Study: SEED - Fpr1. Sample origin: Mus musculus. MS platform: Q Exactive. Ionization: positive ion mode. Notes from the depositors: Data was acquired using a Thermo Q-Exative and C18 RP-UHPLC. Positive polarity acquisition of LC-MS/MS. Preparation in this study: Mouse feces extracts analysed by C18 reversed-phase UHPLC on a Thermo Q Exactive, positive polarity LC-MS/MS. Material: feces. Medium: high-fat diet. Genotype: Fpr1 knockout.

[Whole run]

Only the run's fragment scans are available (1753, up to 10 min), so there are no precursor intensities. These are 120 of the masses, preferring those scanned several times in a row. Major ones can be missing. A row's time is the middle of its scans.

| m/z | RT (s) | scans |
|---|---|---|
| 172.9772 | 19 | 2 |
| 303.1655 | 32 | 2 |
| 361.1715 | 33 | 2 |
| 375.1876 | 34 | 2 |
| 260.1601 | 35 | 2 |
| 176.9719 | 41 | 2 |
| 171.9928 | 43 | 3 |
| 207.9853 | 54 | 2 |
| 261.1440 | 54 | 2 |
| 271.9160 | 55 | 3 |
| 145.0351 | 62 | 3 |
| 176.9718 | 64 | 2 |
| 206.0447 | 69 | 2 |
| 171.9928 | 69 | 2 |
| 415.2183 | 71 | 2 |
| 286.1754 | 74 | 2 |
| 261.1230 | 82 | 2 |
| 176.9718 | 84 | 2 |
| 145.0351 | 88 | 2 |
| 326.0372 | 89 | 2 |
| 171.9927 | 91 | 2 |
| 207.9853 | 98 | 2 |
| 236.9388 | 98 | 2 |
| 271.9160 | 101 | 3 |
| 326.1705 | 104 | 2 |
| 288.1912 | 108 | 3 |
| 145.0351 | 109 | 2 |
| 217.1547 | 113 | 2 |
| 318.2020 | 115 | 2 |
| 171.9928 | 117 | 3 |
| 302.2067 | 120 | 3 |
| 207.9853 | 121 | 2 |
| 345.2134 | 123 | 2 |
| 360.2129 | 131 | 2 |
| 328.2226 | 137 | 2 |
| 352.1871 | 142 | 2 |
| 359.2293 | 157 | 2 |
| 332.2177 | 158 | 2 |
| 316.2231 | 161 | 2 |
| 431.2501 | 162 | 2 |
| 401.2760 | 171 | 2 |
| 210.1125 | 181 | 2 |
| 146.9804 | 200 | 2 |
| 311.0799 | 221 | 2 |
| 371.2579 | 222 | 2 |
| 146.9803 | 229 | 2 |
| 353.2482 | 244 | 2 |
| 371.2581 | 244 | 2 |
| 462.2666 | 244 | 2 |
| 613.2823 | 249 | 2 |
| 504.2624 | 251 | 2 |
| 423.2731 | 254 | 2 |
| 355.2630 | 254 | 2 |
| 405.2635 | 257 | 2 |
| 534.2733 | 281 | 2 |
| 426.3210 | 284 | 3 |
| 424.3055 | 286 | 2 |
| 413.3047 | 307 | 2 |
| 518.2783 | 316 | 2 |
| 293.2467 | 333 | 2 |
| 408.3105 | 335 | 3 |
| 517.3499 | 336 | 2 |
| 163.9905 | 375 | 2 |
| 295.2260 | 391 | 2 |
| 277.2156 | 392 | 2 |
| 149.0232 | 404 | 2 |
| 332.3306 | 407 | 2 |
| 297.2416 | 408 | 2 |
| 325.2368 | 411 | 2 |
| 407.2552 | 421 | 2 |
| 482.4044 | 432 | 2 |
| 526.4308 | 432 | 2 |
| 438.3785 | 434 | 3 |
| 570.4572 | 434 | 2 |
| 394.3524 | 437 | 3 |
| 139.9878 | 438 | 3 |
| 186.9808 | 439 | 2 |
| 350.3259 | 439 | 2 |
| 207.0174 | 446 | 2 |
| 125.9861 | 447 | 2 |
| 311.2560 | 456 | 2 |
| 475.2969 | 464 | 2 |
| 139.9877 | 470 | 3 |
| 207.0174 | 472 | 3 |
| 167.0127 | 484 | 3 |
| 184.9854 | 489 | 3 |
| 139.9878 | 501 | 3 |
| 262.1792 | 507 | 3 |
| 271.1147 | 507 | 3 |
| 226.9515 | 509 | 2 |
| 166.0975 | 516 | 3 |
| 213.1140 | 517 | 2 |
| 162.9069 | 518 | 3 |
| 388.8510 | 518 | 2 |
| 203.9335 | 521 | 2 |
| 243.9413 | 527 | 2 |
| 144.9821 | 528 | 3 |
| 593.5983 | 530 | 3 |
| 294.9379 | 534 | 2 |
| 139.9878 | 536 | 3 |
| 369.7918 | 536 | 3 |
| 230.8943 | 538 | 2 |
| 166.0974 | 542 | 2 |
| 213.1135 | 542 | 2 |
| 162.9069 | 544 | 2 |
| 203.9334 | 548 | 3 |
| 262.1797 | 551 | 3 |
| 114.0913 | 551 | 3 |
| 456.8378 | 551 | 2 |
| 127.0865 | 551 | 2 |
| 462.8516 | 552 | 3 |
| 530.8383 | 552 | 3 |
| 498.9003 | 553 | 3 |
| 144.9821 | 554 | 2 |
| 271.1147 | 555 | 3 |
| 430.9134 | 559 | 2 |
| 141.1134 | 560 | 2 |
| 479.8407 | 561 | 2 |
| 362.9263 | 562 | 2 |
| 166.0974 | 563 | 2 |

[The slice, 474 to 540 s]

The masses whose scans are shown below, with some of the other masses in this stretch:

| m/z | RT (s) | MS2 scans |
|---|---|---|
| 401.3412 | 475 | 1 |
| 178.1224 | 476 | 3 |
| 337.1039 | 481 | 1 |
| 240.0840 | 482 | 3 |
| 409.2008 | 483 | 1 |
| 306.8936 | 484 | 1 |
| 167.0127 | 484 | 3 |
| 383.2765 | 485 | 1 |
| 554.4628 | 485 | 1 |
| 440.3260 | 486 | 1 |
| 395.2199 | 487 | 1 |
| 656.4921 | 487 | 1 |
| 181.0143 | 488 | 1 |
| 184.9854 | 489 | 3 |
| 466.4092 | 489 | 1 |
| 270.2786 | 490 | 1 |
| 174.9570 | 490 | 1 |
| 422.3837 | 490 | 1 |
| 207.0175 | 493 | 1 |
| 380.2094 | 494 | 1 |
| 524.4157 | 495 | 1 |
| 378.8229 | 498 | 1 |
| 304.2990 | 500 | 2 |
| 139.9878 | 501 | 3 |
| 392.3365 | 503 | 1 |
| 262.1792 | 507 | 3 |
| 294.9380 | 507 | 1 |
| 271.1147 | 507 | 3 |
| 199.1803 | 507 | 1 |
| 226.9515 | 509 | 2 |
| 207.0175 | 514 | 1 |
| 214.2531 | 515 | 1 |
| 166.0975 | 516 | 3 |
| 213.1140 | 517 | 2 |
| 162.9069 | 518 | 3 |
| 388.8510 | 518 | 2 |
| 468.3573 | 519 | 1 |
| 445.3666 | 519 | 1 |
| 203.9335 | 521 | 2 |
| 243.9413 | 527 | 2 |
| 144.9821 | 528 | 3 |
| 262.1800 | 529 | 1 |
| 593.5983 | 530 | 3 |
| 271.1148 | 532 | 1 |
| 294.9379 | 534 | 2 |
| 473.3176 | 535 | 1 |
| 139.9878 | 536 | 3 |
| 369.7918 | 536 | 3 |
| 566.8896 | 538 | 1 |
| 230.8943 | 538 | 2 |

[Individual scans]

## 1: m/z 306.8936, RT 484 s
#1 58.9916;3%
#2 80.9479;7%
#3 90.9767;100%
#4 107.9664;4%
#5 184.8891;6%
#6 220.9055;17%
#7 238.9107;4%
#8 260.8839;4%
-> Likely inorganic or metal-containing ion. Estimated probability 0.80.

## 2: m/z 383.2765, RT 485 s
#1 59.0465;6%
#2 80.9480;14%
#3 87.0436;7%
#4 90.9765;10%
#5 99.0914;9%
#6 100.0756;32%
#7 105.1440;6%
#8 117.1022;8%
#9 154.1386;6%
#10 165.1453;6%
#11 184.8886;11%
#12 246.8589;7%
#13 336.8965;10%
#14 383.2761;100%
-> The ion is C20H40NaO5+. Another ion of the same compound would help confirm this.

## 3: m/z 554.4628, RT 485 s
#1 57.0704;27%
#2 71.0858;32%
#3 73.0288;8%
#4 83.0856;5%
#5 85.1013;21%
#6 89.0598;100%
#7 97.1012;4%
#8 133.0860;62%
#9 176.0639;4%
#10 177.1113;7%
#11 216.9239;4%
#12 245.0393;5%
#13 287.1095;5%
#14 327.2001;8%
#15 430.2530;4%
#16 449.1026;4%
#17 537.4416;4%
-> Tentatively CCCCCCCCCCCCCCCOCCOCCOCCOCCOCCOCCOCCO or a related isomer (C29H60O8, [M+NH4]+). Estimated probability 0.63. Class: Organooxygen compounds.
Annotated peaks: 57.0704 = C4H9+; 71.0858 = C5H11+; 73.0288 = C3H5O2+; 83.0856 = C6H11+; 85.1013 = C6H13+; 97.1012 = C7H13+

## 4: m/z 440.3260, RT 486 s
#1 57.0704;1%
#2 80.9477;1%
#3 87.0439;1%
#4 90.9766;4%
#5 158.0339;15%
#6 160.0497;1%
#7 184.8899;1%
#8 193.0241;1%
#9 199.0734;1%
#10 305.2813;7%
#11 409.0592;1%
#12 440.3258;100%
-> Low-mass fragments fit 87.0439 C4H7O2+, 57.0704 C4H9+. No confident formula. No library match.

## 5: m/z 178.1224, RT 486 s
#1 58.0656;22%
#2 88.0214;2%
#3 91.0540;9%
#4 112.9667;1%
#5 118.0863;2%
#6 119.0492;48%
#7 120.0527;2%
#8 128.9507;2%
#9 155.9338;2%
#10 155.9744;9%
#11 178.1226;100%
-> The ion is C11H16NO+. This scan alone may not settle the call. Estimated probability 0.98.
Annotated peaks: 58.0656 = C3H8N+ loss of C8H8O; 91.0540 = C7H7+ loss of C4H9NO; 119.0492 = C8H7O+ loss of C3H9N; 178.1226 = C11H16NO+ (precursor)
Chance of each structure for C11H16NO [M]+: trimethyl(phenacyl)azanium, C[N+](C)(C)CC(=O)c1ccccc1 (0.20); (3-formylphenyl)methyl-trimethylazanium, C[N+](C)(C)Cc1cccc(C=O)c1 (0.16); (2-formylphenyl)methyl-trimethylazanium, C[N+](C)(C)Cc1ccccc1C=O (0.15); (4-formylphenyl)methyl-trimethylazanium, C[N+](C)(C)Cc1ccc(C=O)cc1 (0.03); none of these (0.46)

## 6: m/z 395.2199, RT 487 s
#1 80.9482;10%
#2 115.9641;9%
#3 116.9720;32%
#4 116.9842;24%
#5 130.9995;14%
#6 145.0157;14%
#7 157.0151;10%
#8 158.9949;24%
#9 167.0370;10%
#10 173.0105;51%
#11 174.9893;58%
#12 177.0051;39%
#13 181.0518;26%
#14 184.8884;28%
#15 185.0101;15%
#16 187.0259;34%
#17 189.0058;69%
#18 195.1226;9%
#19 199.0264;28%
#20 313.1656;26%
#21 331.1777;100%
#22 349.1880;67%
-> No confident formula. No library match.

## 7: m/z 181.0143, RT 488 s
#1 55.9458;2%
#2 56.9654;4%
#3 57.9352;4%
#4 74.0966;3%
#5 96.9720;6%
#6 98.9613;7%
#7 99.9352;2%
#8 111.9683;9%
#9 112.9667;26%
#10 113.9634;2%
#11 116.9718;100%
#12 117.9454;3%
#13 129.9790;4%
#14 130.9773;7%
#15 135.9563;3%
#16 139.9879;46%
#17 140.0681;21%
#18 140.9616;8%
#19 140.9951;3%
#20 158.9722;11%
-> Likely inorganic or metal-containing ion. Estimated probability 0.80.

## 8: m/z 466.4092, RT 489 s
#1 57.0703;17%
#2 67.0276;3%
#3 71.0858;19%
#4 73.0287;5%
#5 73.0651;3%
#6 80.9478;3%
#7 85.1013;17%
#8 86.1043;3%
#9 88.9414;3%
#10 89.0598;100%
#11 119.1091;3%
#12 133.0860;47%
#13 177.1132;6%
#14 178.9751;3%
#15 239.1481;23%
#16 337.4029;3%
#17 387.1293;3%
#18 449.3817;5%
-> Tentatively CCCCCCCCCCCCCCCOCCOCCOCCOCCOCCO or a related isomer (C25H52O6, [M+NH4]+). Estimated probability 0.58. Class: Organooxygen compounds.
Annotated peaks: 57.0703 = C4H9+; 71.0858 = C5H11+; 73.0287 = C3H5O2+; 85.1013 = C6H13+; 239.1481 = C10H23O6+

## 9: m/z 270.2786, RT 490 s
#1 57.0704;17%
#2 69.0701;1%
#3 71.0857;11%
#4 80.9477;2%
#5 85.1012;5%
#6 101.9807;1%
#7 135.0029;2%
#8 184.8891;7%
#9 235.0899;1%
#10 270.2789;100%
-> Best ion formula, uncertain: C17H36NO+. Estimated probability 0.88.
Annotated peaks: 57.0704 = C4H9+; 69.0701 = C5H9+; 71.0857 = C5H11+ loss of C12H25NO; 85.1012 = C6H13+ loss of C11H23NO; 270.2789 = C17H36NO+ (precursor)

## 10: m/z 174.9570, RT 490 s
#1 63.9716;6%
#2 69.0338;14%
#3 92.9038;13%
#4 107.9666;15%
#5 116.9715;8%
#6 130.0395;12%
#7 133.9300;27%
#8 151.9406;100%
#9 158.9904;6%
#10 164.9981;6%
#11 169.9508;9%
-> Likely inorganic or metal-containing ion. Estimated probability 0.80.

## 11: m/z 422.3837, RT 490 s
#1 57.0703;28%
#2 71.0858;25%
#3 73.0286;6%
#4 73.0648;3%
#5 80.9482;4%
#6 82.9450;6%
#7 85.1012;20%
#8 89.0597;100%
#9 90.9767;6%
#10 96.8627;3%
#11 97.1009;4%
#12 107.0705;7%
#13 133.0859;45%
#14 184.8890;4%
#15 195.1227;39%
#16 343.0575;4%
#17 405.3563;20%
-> Likely 2-[2-[2-(2-pentadecoxyethoxy)ethoxy]ethoxy]ethanol, CCCCCCCCCCCCCCCOCCOCCOCCOCCO or a close isomer (C23H48O5, [M+NH4]+). Estimated probability 0.70. Class: Organooxygen compounds.
Annotated peaks: 57.0703 = C4H9+; 71.0858 = C5H11+; 73.0286 = C3H5O2+; 85.1012 = C6H13+; 107.0705 = C4H11O3+; 195.1227 = C8H19O5+; 405.3563 = C23H49O5+ loss of NH3

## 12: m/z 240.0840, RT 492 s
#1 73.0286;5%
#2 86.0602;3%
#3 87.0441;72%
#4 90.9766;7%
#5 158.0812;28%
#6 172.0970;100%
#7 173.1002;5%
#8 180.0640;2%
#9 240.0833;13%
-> C9H15NNaO5+; most likely C9H15NO5 as [M+Na]+. No structure assigned. Another ion of the same compound would help confirm this. Estimated probability 0.75.
Annotated peaks: 73.0286 = C3H5O2+ loss of C6H10NNaO3; 87.0441 = C4H7O2+ loss of C5H8NNaO3; 158.0812 = C7H12NO3+ loss of C2H3NaO2; 172.0970 = C8H14NO3+ loss of CHNaO2; 240.0833 = C9H15NNaO5+ (precursor)

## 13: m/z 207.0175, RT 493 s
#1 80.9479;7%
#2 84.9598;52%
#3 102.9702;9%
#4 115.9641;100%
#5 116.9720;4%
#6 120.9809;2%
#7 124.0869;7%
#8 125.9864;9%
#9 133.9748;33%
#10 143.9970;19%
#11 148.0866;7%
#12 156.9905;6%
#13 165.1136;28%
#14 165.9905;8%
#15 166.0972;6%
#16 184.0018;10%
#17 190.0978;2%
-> Likely inorganic or metal-containing ion. This scan alone may not settle the call. Estimated probability 0.78.

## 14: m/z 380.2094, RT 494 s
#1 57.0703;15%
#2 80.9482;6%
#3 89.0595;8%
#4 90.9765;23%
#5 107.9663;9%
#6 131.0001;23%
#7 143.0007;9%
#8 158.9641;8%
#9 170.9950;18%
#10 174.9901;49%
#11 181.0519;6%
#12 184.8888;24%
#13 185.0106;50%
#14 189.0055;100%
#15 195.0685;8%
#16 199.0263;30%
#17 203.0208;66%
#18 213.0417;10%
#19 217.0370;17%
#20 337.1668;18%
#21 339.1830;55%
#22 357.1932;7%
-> Likely metal adduct ion. Estimated probability 0.57.

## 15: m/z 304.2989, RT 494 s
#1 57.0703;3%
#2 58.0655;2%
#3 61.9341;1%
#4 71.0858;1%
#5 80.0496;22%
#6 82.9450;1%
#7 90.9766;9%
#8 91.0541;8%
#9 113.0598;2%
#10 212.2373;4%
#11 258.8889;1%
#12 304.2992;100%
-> Tentatively Benzododecinium, CCCCCCCCCCCC[N+](C)(C)Cc1ccccc1 or a related isomer (C21H38N, [M]+). Estimated probability 0.52.
Annotated peaks: 57.0703 = C4H9+; 58.0655 = C3H8N+; 71.0858 = C5H11+; 80.0496 = C5H6N+; 91.0541 = C7H7+; 212.2373 = C14H30N+ loss of C7H8; 304.2992 = C21H38N+ (precursor)

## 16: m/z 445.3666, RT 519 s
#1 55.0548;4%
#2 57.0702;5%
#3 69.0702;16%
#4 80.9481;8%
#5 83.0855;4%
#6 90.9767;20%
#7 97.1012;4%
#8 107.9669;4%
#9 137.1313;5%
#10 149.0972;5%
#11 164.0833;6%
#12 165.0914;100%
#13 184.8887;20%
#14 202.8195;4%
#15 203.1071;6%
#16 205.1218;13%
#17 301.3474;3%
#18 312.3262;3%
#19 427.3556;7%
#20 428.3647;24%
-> C29H49O3+; most likely C29H48O3 as [M+H]+. No structure assigned. Estimated probability 0.72. Class: Prenol lipids. This scan alone may not settle the call.
Annotated peaks: 57.0702 = C4H9+; 69.0702 = C5H9+; 97.1012 = C7H13+; 165.0914 = C10H13O2+; 203.1071 = C13H15O2+; 205.1218 = C13H17O2+; 427.3556 = C29H47O2+ loss of H2O; 428.3647 = C29H48O2+•
Chance of each structure for C29H48O3 [M+H]+: Cc1c(C)c2c(c(C)c1O)CC(=O)C(C)(CCCC(C)CCCC(C)CCCC(C)C)O2 (0.13); Cc1c(C)c2c(c(C)c1O)CCC(C)(CCCC(C)CCCC(C)CCCC1(C)CO1)O2 (in silico) (0.05); none of these (0.82)

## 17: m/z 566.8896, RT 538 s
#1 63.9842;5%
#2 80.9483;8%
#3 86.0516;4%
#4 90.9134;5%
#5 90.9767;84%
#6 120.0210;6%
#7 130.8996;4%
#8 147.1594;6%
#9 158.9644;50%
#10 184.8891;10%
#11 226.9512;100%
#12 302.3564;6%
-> Likely salt cluster ion. Estimated probability 0.80.

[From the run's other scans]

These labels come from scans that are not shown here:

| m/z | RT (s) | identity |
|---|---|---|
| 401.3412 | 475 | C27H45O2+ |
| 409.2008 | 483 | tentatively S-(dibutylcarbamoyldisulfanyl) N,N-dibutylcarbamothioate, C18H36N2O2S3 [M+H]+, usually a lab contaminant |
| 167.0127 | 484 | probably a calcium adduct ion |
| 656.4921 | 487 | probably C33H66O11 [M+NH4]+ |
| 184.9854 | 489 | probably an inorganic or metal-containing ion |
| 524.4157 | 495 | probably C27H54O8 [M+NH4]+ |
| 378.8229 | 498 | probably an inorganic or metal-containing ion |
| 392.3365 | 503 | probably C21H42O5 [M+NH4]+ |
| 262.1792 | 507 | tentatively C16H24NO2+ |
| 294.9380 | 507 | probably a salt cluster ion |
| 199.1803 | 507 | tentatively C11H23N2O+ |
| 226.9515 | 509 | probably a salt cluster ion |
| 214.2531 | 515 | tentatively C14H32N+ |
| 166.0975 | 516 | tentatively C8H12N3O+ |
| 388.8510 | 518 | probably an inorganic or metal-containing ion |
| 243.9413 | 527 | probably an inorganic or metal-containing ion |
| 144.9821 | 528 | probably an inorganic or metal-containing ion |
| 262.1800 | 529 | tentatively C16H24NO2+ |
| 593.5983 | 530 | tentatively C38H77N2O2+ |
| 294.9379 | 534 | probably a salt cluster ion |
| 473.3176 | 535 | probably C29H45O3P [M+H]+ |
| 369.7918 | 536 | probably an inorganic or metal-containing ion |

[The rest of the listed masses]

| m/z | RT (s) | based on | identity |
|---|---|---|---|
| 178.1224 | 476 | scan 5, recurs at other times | probably C11H16NO+ (perhaps background, or a peak's tail) |
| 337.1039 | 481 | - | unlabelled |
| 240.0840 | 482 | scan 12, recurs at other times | probably C9H15NO5 [M+Na]+ (perhaps background, or a peak's tail) |
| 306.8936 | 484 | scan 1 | probably an inorganic or metal-containing ion |
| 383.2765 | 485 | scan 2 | probably C20H40NaO5+ |
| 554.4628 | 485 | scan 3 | tentatively CCCCCCCCCCCCCCCOCCOCCOCCOCCOCCOCCOCCO or an isomer, C29H60O8 [M+NH4]+, usually a lab contaminant |
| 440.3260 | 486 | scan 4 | unlabelled |
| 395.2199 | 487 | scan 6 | unlabelled |
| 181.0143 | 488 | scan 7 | probably an inorganic or metal-containing ion |
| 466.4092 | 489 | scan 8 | tentatively CCCCCCCCCCCCCCCOCCOCCOCCOCCOCCO or an isomer, C25H52O6 [M+NH4]+, usually a lab contaminant |
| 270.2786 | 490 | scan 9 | tentatively C17H36NO+ |
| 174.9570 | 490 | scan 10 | probably an inorganic or metal-containing ion |
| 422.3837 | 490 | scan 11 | likely 2-[2-[2-(2-pentadecoxyethoxy)ethoxy]ethoxy]ethanol or an isomer, C23H48O5 [M+NH4]+, usually a lab contaminant |
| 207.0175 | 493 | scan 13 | probably an inorganic or metal-containing ion |
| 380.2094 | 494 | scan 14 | probably a metal adduct ion |
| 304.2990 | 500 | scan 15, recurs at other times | tentatively Benzododecinium or an isomer, C21H38N [M]+, usually a lab contaminant (perhaps background, or a peak's tail) |
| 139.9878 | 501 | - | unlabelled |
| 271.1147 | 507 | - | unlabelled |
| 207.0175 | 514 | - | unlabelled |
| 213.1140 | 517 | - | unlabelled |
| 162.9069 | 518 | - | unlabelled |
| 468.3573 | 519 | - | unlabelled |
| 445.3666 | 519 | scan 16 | probably C29H48O3 [M+H]+ |
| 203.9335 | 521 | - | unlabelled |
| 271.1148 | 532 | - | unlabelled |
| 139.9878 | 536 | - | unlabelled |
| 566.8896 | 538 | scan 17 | probably a salt cluster ion |
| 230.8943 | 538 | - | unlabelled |